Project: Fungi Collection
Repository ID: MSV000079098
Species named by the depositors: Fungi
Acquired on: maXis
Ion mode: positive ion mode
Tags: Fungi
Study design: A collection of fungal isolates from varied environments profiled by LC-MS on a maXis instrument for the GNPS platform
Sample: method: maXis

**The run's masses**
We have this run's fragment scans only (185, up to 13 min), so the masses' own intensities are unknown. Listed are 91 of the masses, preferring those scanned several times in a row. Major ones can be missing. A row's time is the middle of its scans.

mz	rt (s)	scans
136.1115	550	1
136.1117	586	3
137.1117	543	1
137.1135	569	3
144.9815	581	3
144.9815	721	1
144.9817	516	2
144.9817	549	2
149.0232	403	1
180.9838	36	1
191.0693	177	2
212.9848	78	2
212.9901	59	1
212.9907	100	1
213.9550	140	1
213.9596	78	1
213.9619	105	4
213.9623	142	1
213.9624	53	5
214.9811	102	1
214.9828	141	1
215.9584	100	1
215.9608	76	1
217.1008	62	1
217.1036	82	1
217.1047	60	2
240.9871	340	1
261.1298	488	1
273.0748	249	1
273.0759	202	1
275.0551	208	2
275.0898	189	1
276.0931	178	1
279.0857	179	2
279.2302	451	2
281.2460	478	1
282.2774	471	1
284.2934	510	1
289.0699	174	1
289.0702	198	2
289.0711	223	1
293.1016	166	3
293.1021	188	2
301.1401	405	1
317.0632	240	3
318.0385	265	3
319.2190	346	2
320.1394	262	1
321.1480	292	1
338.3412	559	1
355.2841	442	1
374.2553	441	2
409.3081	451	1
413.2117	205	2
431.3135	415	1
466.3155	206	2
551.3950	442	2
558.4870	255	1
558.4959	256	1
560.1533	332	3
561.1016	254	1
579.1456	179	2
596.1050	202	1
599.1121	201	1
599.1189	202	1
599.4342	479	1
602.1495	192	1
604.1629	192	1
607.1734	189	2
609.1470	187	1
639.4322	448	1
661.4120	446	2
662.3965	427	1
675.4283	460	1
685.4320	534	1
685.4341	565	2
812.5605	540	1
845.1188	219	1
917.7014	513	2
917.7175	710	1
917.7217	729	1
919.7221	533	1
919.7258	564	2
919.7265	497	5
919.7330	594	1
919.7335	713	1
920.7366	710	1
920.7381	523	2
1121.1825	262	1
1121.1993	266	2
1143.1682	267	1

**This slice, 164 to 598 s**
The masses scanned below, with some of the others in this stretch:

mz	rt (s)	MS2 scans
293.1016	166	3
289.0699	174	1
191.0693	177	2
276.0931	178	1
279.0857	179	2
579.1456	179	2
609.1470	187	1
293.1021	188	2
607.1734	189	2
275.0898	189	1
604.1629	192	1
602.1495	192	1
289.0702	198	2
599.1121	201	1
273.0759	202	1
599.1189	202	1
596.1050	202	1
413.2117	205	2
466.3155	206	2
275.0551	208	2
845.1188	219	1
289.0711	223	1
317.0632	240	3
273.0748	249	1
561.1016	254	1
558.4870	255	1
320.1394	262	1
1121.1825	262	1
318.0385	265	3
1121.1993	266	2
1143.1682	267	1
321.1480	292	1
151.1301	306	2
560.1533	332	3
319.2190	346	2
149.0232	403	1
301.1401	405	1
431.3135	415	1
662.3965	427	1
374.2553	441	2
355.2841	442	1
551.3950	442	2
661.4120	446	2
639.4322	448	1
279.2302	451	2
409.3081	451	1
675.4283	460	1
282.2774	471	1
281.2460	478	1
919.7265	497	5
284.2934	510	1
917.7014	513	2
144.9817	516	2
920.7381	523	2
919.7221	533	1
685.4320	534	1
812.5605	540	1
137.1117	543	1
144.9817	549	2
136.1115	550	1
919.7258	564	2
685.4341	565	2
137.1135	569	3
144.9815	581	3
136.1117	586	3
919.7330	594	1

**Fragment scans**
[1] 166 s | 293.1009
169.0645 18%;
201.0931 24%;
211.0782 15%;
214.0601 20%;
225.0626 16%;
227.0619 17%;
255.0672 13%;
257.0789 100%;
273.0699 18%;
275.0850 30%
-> [M+H]+ of C15H16O6; best candidate, uncertain: Altenuene, COc1cc(O)c2c(c1)C1=CC(O)C(O)CC1(C)OC2=O.

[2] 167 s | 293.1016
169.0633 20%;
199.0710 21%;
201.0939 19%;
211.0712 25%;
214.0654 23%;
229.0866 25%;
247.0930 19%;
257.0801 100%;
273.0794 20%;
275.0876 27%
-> [M+H]+ of C15H16O6; best candidate, uncertain: Altenuene, COc1cc(O)c2c(c1)C1=CC(O)C(O)CC1(C)OC2=O.

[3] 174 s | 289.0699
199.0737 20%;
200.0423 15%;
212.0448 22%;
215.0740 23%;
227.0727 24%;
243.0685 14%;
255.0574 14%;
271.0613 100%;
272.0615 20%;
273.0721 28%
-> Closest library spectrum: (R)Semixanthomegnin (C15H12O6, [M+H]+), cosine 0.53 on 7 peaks; too weak to name it. No confident formula. Losses from the precursor: H2O to 271.0613.

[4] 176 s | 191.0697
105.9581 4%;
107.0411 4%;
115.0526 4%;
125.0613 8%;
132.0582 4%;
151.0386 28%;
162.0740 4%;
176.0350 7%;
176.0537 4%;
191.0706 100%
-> Best ion formula, uncertain: C11H11O3+.
Chance of each structure for C11H10O3 [M+H]+: 7-hydroxy-2,8-dimethylchromen-4-one, Cc1cc(=O)c2ccc(O)c(C)c2o1, p=0.42 | none of these, p=0.58
Peak assignments: 115.0526 C9H7+ (loss of C2H4O3) | 125.0613 C7H9O2+ (loss of C4H2O) | 151.0386 C8H7O3+ (loss of C3H4) | 191.0706 precursor

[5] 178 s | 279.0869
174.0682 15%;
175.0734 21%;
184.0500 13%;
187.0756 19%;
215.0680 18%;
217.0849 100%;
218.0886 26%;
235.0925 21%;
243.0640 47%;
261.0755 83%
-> Ion C14H15O6+, likely [M+H]+ of C14H14O6; structure open.
Peak assignments: 175.0734 C11H11O2+ | 187.0756 C12H11O2+ (loss of C2H4O4) | 215.0680 C13H11O3+ (loss of CH2O2 + H2O) | 217.0849 C13H13O3+ (loss of CH2O3) | 243.0640 C14H11O4+ (loss of 2 H2O) | 261.0755 C14H13O5+ (loss of H2O)

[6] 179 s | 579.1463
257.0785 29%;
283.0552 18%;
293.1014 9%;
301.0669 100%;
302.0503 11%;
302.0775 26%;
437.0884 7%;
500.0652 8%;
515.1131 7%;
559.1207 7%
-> Elutes with scan 5, and together they fit one molecule, C14H14O6, as [M+H]+ there and [2M+Na]+ here. The ion is then C28H28NaO12+.

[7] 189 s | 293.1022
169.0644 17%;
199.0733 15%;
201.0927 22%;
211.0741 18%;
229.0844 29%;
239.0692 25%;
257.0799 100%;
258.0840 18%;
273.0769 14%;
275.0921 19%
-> Ion C15H17O6+, likely [M+H]+ of C15H16O6; structure open.
Chance of each structure for C15H16O6 [M+H]+: Altenuene, COc1cc(O)c2c(c1)C1=CC(O)C(O)CC1(C)OC2=O, p=0.12 | none of these, p=0.88
Peak assignments: 169.0644 C12H9O+ | 199.0733 C13H11O2+ (loss of C2H6O4) | 201.0927 C13H13O2+ (loss of C2H4O4) | 211.0741 C14H11O2+ | 229.0844 C14H13O3+ (loss of CH2O2 + H2O) | 239.0692 C15H11O3+ (loss of 3 H2O) | 257.0799 C15H13O4+ (loss of 2 H2O) | 275.0921 C15H15O5+ (loss of H2O)

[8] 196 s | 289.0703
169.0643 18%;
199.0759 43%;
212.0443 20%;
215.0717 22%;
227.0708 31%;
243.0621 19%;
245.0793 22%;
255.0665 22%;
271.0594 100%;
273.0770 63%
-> Ion C15H13O6+, likely [M+H]+ of C15H12O6; structure open.
Peak assignments: 169.0643 C12H9O+ | 199.0759 C13H11O2+ (loss of C2H2O4) | 215.0717 C13H11O3+ (loss of C2H2O3) | 227.0708 C14H11O3+ (loss of CH2O3) | 245.0793 C14H13O4+ (loss of CO2) | 271.0594 C15H11O5+ (loss of H2O)

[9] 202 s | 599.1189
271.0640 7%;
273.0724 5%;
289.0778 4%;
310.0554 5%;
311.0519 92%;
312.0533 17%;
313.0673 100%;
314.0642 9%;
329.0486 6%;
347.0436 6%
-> Appears at about the same time as scan 8, and together they fit one molecule, C15H12O6, as [M+H]+ there and [2M+Na]+ here. From this scan alone: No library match. Ranked ion formulas (unconfirmed): C18H32O20P+, score 0.29.

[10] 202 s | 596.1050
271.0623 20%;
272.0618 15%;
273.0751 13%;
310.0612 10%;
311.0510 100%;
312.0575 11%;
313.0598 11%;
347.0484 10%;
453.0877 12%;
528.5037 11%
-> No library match. Ranked ion formulas (unconfirmed): C28H22NO14+, score 0.11.

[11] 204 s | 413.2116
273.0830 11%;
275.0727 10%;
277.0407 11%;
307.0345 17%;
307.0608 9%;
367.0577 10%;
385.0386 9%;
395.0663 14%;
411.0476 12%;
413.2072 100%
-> Best ion formula, uncertain: C15H30N6NaO6+. This ion alone may not settle the call.

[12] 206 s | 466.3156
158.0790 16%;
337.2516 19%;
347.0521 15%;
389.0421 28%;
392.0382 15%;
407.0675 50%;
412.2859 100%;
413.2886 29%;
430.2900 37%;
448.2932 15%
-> Tentatively glycocholic acid, CC(CCC(=O)NCC(=O)O)C1CCC2C3C(O)CC4CC(O)CCC4(C)C3CC(O)C12C or a related isomer (C26H43NO6, [M+H]+).

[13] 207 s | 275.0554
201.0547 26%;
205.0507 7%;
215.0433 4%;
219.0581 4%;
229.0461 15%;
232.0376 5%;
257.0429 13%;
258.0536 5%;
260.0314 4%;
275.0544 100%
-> Composition C14H11O6+; not identified further.
Peak assignments: 201.0547 C12H9O3+ (loss of C2H2O3) | 205.0507 C11H9O4+ (loss of C3H2O2) | 257.0429 C14H9O5+ (loss of H2O) | 275.0544 precursor

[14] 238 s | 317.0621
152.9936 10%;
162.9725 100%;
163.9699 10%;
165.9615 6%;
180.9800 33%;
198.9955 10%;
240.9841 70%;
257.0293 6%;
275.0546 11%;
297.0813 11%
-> Reads as inorganic or metal-containing ion.

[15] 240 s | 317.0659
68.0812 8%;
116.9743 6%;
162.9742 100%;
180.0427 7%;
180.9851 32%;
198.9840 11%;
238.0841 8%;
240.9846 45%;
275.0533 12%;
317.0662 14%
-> Reads as inorganic or metal-containing ion.

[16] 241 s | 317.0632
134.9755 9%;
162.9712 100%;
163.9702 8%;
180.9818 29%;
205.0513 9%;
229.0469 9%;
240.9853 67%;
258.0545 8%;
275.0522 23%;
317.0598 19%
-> Reads as inorganic or metal-containing ion.

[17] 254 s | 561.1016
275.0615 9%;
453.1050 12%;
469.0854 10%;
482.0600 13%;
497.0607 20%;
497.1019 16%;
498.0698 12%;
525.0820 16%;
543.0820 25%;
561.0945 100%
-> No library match. No confident formula. Losses from the precursor: 2 H2O to 525.0820.

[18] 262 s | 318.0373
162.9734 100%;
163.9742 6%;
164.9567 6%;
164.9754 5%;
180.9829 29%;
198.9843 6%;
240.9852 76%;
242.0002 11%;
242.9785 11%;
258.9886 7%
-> Reads as inorganic or metal-containing ion.

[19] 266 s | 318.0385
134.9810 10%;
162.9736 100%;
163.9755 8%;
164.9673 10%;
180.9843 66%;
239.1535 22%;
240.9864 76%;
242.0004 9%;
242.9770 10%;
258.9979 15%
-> Reads as inorganic or metal-containing ion.

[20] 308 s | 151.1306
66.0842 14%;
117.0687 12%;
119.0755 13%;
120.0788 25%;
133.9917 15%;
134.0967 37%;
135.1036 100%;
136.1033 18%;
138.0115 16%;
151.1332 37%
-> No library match. No confident formula.

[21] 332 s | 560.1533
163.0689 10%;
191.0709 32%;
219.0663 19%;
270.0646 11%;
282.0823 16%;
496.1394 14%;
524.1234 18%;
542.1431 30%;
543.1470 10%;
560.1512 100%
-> Formula C23H22FN7O9 ([M+H]+), rings plus double bonds: 16. No structure assigned.
Peak assignments: 496.1394 C22H19FN7O6+ (loss of CH2O2 + H2O) | 542.1431 C23H21FN7O8+ (loss of H2O) | 560.1512 precursor

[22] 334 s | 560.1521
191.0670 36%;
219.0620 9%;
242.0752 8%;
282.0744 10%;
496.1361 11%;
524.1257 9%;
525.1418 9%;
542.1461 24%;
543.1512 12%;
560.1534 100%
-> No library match. Ranked ion formulas (unconfirmed): C28H27NNaO10+, score 0.09. Losses from the precursor: H2O to 542.1461, CH2O2 + H2O to 496.1361.

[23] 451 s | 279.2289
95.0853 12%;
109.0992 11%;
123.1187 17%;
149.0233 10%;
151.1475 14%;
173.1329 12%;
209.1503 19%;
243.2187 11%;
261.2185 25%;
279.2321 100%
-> Tentatively the lipid FA 18:3 (C18H30O2, [M+H]+).

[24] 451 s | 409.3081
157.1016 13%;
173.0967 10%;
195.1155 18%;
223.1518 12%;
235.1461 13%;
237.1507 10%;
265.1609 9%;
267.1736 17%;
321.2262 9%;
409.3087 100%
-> Best ion formula, uncertain: C28H41O2+. The call may need more than this one scan.
Peak assignments: 157.1016 C12H13+ | 173.0967 C12H13O+ | 195.1155 C15H15+ | 235.1461 C18H19+ | 265.1609 C19H21O+ | 267.1736 C19H23O+ | 409.3087 precursor

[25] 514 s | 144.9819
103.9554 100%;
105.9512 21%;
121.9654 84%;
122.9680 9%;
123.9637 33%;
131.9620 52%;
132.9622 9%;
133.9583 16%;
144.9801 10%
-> Reads as inorganic or metal-containing ion.

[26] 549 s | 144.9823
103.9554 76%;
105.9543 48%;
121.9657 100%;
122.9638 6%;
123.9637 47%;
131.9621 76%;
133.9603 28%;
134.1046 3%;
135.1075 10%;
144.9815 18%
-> Reads as inorganic or metal-containing ion.

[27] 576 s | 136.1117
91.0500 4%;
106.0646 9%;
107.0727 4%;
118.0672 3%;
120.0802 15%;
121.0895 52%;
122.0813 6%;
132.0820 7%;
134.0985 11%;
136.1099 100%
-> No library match. Ranked ion formulas (unconfirmed): C9H14N+, score 0.72. If right, neutral C9H13N, [M+H]+. If C9H14N+: assigned product ions: 120.0802 C8H10N+, 106.0646 C7H8N+.

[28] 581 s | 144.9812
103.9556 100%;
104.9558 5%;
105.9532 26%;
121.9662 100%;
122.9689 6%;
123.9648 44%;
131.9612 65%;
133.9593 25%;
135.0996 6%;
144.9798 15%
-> Reads as inorganic or metal-containing ion.

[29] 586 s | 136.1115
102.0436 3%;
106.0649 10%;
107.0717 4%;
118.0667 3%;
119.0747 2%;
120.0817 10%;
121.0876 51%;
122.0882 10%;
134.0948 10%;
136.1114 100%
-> Composition C9H14N+; not identified further. Likely class: Pyridines and derivatives.
Peak assignments: 106.0649 C7H8N+ (loss of C2H6) | 120.0817 C8H10N+ (loss of CH4) | 136.1114 precursor

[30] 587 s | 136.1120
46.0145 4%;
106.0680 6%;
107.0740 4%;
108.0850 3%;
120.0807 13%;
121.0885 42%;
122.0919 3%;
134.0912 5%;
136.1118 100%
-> Composition C9H14N+; not identified further. Likely class: Pyridines and derivatives.
Peak assignments: 120.0807 C8H10N+ (loss of CH4) | 136.1118 precursor

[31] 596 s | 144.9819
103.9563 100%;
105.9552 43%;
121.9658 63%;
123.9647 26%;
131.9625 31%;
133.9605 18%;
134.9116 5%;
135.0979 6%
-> Reads as inorganic or metal-containing ion.

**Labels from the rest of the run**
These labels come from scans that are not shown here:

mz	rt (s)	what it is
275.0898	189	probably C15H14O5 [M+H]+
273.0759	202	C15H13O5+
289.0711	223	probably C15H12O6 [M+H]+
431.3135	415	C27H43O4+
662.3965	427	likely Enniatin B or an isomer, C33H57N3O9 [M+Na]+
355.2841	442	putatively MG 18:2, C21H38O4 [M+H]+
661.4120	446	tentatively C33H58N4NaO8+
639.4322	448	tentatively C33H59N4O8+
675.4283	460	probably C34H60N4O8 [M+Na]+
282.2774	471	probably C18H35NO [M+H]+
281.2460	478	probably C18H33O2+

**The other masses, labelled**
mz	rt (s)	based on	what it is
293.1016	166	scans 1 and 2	tentatively Altenuene, C15H16O6 [M+H]+
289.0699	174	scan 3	unlabelled
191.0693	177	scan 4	tentatively C11H11O3+
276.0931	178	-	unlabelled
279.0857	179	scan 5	probably C14H14O6 [M+H]+
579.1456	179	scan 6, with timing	probably [2M+Na]+ of the molecule that gives 279.0857 (C14H14O6)
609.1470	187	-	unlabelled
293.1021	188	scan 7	probably C15H16O6 [M+H]+
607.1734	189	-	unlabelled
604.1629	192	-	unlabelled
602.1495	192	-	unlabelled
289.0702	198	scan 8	probably C15H12O6 [M+H]+
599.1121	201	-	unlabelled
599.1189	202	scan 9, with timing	probably [2M+Na]+ of the molecule that gives 289.0702 (C15H12O6)
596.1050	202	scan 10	unlabelled
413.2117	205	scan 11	tentatively C15H30N6NaO6+
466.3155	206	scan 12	tentatively glycocholic acid or an isomer, C26H43NO6 [M+H]+
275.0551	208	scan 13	C14H11O6+
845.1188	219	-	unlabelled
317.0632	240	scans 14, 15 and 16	probably an inorganic or metal-containing ion
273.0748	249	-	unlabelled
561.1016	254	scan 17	unlabelled
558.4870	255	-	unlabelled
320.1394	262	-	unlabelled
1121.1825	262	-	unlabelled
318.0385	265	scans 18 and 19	probably an inorganic or metal-containing ion
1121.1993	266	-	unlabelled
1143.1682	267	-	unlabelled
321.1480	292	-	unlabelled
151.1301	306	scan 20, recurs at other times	unlabelled (perhaps background, or a peak's tail)
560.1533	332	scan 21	probably C23H22FN7O9 [M+H]+
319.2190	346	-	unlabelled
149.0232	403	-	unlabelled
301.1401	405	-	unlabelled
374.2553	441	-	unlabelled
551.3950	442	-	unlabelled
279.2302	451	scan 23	tentatively FA 18:3, C18H30O2 [M+H]+
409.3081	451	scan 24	tentatively C28H41O2+
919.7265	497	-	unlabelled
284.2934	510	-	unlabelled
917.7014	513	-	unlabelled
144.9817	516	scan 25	probably an inorganic or metal-containing ion
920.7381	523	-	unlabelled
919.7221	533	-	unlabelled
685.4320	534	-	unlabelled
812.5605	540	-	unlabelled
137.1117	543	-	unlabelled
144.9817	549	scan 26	probably an inorganic or metal-containing ion
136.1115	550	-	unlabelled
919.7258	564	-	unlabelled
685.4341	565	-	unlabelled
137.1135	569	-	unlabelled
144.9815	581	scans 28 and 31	probably an inorganic or metal-containing ion
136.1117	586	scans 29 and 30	C9H14N+
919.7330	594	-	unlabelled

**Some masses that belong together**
- At 179 s, 2 masses probably come from one molecule, C14H14O6: 279.0857 [M+H]+ and 579.1456 [2M+Na]+.
- At 198 s, 2 masses probably come from one molecule, C15H12O6: 289.0702 [M+H]+ and 599.1189 [2M+Na]+.